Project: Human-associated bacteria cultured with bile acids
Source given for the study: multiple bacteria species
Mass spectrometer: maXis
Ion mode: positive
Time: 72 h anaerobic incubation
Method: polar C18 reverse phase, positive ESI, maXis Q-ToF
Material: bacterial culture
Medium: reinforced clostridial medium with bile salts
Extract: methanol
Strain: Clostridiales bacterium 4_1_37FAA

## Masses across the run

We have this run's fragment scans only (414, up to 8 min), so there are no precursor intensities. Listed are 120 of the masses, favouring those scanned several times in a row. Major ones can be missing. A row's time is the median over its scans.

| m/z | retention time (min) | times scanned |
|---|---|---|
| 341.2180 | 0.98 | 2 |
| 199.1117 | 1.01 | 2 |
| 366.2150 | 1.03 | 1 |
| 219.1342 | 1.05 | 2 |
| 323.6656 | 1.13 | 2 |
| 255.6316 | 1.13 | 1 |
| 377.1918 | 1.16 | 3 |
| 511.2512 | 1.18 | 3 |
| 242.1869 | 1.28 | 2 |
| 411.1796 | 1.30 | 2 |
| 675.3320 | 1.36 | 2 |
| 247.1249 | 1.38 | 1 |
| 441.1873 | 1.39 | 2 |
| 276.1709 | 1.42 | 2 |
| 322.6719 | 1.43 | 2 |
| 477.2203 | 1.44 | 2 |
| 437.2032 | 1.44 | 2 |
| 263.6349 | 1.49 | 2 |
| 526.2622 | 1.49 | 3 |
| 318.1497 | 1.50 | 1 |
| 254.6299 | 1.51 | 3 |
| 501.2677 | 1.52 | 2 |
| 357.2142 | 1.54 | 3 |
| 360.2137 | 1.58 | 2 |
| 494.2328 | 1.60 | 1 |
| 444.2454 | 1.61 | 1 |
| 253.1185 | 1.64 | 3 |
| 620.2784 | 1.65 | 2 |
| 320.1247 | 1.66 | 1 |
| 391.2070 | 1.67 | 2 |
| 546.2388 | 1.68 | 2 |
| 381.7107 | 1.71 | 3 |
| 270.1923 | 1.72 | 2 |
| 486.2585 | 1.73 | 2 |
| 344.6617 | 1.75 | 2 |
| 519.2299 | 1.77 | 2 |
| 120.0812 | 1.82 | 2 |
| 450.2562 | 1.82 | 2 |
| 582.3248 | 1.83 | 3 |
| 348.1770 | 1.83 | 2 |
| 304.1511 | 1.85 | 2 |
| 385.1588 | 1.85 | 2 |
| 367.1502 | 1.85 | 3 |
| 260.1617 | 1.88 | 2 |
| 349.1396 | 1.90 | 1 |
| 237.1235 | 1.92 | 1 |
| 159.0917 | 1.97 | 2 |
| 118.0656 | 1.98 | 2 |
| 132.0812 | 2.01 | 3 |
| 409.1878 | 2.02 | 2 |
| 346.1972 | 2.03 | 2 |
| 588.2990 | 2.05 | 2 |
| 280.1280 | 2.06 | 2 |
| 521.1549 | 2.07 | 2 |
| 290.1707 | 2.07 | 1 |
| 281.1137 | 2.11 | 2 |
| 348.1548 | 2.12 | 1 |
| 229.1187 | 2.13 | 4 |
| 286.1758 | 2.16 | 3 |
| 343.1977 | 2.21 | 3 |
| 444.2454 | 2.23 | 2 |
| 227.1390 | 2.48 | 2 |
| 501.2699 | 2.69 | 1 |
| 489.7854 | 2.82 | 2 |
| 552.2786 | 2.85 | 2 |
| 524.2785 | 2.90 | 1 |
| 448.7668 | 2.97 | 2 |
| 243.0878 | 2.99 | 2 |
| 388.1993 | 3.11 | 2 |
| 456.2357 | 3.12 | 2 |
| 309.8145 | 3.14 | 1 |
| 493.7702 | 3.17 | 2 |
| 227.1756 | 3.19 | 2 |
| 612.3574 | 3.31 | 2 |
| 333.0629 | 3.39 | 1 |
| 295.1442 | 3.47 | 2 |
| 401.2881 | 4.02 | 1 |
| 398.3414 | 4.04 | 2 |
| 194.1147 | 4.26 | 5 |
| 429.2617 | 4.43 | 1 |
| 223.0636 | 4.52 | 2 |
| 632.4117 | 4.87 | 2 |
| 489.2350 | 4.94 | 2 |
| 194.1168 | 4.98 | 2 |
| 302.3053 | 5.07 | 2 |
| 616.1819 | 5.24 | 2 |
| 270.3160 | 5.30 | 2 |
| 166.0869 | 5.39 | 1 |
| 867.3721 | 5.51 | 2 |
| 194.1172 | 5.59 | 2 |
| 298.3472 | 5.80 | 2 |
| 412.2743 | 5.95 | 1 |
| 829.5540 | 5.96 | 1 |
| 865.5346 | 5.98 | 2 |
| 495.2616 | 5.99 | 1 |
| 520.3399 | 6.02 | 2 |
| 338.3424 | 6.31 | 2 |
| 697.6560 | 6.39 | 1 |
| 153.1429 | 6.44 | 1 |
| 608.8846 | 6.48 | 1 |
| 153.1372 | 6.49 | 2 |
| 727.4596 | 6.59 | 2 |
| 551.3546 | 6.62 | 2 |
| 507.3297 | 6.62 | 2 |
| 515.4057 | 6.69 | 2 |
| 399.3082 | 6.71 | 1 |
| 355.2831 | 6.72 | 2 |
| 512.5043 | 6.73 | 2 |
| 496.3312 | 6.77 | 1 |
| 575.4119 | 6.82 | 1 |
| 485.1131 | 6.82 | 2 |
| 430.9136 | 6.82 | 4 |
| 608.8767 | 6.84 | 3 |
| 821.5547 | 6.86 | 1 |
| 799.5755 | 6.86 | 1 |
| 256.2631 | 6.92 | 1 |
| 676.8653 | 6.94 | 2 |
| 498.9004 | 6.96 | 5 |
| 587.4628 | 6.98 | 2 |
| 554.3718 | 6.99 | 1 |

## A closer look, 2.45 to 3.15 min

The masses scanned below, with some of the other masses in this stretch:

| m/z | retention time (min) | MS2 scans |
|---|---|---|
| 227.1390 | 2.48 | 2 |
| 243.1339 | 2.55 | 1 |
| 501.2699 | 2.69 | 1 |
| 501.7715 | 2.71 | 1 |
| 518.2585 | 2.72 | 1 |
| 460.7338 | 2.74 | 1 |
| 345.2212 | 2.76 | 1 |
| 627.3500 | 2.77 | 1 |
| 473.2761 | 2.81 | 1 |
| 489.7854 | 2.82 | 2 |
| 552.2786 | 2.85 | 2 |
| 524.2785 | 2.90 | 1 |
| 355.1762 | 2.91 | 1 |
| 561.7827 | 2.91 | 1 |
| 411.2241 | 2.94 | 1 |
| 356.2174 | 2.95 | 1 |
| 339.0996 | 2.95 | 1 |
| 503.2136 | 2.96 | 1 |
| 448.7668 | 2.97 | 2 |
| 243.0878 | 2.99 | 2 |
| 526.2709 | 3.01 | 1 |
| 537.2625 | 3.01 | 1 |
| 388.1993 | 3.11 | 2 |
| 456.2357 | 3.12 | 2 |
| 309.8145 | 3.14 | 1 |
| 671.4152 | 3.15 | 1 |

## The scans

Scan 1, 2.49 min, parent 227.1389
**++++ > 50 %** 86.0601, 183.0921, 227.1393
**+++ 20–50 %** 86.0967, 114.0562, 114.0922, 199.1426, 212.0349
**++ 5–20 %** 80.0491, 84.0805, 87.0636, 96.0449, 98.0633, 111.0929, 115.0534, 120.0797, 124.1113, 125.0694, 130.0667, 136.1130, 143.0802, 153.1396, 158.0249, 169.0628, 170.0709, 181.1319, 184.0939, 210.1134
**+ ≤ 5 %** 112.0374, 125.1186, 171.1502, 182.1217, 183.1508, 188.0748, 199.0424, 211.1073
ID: Ion formula C11H19N2O3+; adduct and structure open. This scan alone may not settle the call.

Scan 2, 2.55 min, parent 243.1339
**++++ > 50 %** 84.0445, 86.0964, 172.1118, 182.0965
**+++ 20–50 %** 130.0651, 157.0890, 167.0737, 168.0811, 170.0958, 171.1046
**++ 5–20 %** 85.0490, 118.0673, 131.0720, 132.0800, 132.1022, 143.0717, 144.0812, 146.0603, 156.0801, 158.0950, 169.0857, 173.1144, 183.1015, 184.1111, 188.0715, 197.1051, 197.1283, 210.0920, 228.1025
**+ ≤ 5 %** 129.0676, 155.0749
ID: Ion formula C11H19N2O4+; adduct and structure open. This scan alone may not settle the call. Some main peaks are unassigned, so the spectrum may be mixed.

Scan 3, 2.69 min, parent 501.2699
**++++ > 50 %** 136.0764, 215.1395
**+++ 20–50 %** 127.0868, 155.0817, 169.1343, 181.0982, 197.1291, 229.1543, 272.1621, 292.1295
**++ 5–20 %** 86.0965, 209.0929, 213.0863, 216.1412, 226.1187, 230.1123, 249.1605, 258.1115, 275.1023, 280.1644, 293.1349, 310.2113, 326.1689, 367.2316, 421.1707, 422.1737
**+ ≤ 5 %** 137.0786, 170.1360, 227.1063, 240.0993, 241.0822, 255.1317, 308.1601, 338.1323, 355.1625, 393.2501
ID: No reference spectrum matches. Formula: undetermined. Low-mass fragments fit 169.1343 C9H17N2O+, 136.0764 C8H10NO+, 86.0965 C5H12N+. Possible markers: 136.0764 (tyrosine immonium), 86.0965 (leucine or isoleucine immonium).

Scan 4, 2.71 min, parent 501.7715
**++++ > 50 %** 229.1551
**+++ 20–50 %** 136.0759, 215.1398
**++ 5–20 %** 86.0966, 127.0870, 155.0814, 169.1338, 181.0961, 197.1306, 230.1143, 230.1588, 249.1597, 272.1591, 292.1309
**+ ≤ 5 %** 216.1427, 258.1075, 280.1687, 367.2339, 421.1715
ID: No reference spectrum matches. Formula: undetermined. Low-mass fragments fit 127.0870 C6H11N2O+, 86.0966 C5H12N+.

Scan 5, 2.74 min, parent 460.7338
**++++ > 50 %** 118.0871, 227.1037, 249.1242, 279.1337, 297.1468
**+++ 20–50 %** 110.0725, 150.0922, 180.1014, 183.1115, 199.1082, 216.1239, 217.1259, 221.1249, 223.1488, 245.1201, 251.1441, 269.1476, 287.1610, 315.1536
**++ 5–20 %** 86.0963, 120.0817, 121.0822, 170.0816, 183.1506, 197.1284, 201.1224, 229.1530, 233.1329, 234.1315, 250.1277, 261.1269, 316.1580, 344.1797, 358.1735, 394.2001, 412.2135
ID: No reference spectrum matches. Formula: undetermined. Low-mass fragments fit 170.0816 C8H12NO3+, 150.0922 C9H12NO+, 120.0817 C8H10N+, 118.0871 C5H12NO2+, 86.0963 C5H12N+. Possible markers: 120.0817 (phenylalanine immonium), 86.0963 (leucine or isoleucine immonium).

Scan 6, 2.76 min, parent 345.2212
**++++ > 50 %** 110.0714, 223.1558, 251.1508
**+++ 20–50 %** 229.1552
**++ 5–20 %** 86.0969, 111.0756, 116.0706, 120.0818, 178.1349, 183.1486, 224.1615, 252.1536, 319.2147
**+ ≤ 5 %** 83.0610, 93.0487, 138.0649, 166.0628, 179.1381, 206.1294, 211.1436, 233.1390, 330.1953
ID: Reads as magnesium adduct ion (MgC13H34N2O5Na+).

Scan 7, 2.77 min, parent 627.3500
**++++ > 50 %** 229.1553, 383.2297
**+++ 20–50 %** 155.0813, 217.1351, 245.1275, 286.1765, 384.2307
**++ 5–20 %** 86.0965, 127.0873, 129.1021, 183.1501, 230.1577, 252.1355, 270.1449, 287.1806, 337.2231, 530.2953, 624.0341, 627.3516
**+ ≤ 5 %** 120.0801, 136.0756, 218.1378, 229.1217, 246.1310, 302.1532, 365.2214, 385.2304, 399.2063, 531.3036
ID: [M+H]+ of C32H46N6O7; probably Isoleucine, L-prolyl-phenylalanyl-prolylglycyl-prolyl-, CCC(C)C(NC(=O)C1CCCN1C(=O)CNC(=O)C1CCCN1C(=O)C(Cc1ccccc1)NC(=O)C1CCCN1)C(=O)O or a near isomer.
Assigned peaks:
86.0965 C5H12N+
120.0801 C8H10N+
127.0873 C6H11N2O+
129.1021 C6H13N2O+
136.0756 C8H10NO+
155.0813 C7H11N2O2+
183.1501 C10H19N2O+
217.1351 C13H17N2O+
229.1553 C11H21N2O3+
252.1355 C12H18N3O3+
270.1449 C12H20N3O4+
286.1765 C13H24N3O4+
383.2297 C18H31N4O5+
530.2953 C27H40N5O6+ (C5H7NO lost)
627.3516 C32H47N6O7+ precursor

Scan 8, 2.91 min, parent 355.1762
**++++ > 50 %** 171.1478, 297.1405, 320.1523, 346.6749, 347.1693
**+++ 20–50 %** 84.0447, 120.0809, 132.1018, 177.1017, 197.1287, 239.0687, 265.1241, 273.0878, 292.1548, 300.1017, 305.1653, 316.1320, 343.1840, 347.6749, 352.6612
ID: Tentative composition C19H23N4O3+. This scan alone may not settle the call. Some main peaks are unassigned, so the spectrum may be mixed.

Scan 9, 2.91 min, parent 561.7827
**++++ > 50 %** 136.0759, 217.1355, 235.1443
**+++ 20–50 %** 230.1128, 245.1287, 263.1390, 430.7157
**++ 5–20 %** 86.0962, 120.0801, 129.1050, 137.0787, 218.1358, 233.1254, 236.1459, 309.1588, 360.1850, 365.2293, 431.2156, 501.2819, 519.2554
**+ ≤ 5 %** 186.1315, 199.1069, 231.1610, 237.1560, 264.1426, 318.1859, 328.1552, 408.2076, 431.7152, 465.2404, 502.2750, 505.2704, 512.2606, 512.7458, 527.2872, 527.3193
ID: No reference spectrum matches. Formula: undetermined. Low-mass fragments fit 120.0801 C8H10N+, 86.0962 C5H12N+. Possible markers: 120.0801 (phenylalanine immonium).

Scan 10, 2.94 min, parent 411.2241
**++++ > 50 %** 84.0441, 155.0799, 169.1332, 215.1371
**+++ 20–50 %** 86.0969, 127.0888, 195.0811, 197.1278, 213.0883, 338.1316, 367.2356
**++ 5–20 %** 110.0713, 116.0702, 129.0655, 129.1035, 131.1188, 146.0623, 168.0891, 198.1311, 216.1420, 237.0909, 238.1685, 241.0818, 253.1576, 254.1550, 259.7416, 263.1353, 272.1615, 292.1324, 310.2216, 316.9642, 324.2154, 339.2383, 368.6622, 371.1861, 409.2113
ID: Tentative composition C19H31N4O6+. This scan alone may not settle the call.
Assigned peaks:
84.0441 C4H6NO+
86.0969 C5H12N+
110.0713 C5H8N3+
116.0702 C5H10NO2+
129.0655 C5H9N2O2+
131.1188 C6H15N2O+
168.0891 C8H12N2O2+•
169.1332 C9H17N2O+
195.0811 C14H11O+
197.1278 C10H17N2O2+
213.0883 C9H13N2O4+
237.0909 C16H13O2+
241.0818 C10H13N2O5+
254.1550 C17H20NO+
263.1353 C9H19N4O5+
272.1615 C12H22N3O4+
339.2383 C17H31N4O3+ (C2O3 lost)
367.2356 C18H31N4O4+ (CO2 lost)

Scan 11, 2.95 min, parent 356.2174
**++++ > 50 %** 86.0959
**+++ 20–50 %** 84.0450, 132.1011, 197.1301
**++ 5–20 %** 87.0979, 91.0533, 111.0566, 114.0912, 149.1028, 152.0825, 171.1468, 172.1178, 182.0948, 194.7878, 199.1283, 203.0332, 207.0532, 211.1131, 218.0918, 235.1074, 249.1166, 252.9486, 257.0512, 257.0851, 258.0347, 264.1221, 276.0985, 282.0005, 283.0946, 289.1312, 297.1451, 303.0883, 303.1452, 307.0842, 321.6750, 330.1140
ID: Tentative composition C17H30N3O5+.
Assigned peaks:
84.0450 C4H6NO+
86.0959 C5H12N+
91.0533 C7H7+
114.0912 C6H12NO+
132.1011 C6H14NO2+
152.0825 C7H10N3O+
211.1131 C15H15O+
264.1221 C14H18NO4+
297.1451 C14H21N2O5+ (C3H9N lost)

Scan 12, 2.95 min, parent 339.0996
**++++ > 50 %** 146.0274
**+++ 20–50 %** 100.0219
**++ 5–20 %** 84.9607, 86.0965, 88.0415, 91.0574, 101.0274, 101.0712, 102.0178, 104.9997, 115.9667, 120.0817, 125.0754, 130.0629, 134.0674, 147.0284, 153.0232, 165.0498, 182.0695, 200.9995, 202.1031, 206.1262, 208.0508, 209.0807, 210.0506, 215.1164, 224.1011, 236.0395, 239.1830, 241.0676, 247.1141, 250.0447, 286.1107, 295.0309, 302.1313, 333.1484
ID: Tentative composition C15H19N2O5S+. This scan alone may not settle the call.
Assigned peaks:
86.0965 C5H12N+
91.0574 C4H11S+
100.0219 C4H6NS+
101.0712 C4H9N2O+
102.0178 C3H4NO3+
104.9997 C3H5O2S+
120.0817 C8H10N+
146.0274 C5H8NO2S+
165.0498 C4H9N2O5+
209.0807 C11H13O4+

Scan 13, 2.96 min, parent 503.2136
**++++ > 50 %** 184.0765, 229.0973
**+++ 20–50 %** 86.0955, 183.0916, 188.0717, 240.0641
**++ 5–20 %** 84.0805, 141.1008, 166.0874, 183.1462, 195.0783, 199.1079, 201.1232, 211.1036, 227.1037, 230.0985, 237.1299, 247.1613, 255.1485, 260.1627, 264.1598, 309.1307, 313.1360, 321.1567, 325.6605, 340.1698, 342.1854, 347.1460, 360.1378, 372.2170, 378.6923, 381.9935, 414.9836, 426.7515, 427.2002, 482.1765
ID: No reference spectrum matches. Formula: undetermined. Low-mass fragments fit 166.0874 C9H12NO2+, 84.0805 C5H10N+.

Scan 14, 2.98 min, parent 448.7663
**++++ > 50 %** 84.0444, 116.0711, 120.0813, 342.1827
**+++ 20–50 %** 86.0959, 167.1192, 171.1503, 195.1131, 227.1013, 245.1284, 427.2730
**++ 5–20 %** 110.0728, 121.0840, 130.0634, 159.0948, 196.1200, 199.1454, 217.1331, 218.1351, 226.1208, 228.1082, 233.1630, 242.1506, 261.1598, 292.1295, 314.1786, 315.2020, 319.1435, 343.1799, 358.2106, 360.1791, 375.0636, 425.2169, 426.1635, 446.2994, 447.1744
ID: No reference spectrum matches. Formula: undetermined. Low-mass fragments fit 171.1503 C9H19N2O+, 120.0813 C8H10N+, 116.0711 C5H10NO2+, 86.0959 C5H12N+, 84.0444 C4H6NO+. Possible markers: 120.0813 (phenylalanine immonium), 86.0959 (leucine or isoleucine immonium), 84.0444 (glutamate or glutamine fragment).

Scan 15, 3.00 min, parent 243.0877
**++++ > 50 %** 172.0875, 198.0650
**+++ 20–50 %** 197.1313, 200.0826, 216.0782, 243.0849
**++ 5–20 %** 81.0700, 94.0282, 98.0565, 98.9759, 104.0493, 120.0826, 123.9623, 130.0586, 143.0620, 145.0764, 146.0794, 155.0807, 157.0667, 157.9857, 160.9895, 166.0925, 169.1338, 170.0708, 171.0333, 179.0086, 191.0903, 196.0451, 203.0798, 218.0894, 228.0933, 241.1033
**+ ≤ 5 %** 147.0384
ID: Ion formula C12H11N4O2+; adduct and structure open.

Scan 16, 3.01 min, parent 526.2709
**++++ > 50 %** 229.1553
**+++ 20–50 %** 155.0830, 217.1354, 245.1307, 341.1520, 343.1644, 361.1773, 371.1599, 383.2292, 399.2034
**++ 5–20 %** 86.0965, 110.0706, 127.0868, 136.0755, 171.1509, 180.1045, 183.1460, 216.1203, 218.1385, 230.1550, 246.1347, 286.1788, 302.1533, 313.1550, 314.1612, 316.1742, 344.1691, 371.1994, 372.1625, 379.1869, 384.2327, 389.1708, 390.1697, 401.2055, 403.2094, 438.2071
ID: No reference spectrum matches. Formula: undetermined. Low-mass fragments fit 110.0706 C5H8N3+, 86.0965 C5H12N+.

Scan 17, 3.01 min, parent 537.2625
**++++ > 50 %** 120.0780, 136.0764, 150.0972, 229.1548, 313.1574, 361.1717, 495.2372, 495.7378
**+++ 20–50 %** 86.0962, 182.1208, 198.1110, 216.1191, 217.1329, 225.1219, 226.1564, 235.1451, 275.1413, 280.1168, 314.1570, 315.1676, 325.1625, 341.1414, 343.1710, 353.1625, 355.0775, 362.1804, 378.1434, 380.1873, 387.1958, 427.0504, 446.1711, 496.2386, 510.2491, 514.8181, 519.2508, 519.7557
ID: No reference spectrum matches. Formula: undetermined. Neutral losses: H2O to 519.2508. Low-mass fragments fit 136.0764 C8H10NO+, 86.0962 C5H12N+. Possible markers: 136.0764 (tyrosine immonium), 86.0962 (leucine or isoleucine immonium).

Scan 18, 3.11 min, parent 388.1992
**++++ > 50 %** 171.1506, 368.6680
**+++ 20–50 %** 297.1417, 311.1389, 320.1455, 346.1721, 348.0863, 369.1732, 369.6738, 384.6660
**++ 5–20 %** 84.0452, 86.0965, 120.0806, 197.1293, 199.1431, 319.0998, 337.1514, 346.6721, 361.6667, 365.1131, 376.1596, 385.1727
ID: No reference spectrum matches. Formula: undetermined. Low-mass fragments fit 120.0806 C8H10N+, 86.0965 C5H12N+, 84.0452 C4H6NO+. Possible markers: 86.0965 (leucine or isoleucine immonium).

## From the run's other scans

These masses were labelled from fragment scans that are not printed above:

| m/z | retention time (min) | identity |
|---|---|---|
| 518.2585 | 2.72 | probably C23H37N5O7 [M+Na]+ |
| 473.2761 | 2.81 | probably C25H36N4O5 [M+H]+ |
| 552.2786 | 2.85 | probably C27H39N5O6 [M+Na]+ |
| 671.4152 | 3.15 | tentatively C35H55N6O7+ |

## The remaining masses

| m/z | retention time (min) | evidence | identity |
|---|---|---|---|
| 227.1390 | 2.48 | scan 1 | probably C11H19N2O3+ |
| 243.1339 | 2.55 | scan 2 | probably C11H19N2O4+ (the spectrum may be mixed) |
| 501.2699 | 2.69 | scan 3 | unlabelled |
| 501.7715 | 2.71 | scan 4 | unlabelled |
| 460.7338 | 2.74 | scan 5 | unlabelled |
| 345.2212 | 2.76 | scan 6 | probably a magnesium adduct ion |
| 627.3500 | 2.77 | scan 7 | likely Isoleucine, L-prolyl-phenylalanyl-prolylglycyl-prolyl- or an isomer, C32H46N6O7 [M+H]+ |
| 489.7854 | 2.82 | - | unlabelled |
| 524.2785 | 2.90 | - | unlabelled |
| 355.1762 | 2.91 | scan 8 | tentatively C19H23N4O3+ (the spectrum may be mixed) |
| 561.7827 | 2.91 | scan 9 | unlabelled |
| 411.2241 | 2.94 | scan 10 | tentatively C19H31N4O6+ |
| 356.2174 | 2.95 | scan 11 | tentatively C17H30N3O5+ |
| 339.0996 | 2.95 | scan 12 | tentatively C15H19N2O5S+ |
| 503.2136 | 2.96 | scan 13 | unlabelled |
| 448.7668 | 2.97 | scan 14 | unlabelled |
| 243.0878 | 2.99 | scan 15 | probably C12H11N4O2+ |
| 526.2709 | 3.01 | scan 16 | unlabelled |
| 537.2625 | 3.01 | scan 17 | unlabelled |
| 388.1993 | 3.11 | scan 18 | unlabelled |
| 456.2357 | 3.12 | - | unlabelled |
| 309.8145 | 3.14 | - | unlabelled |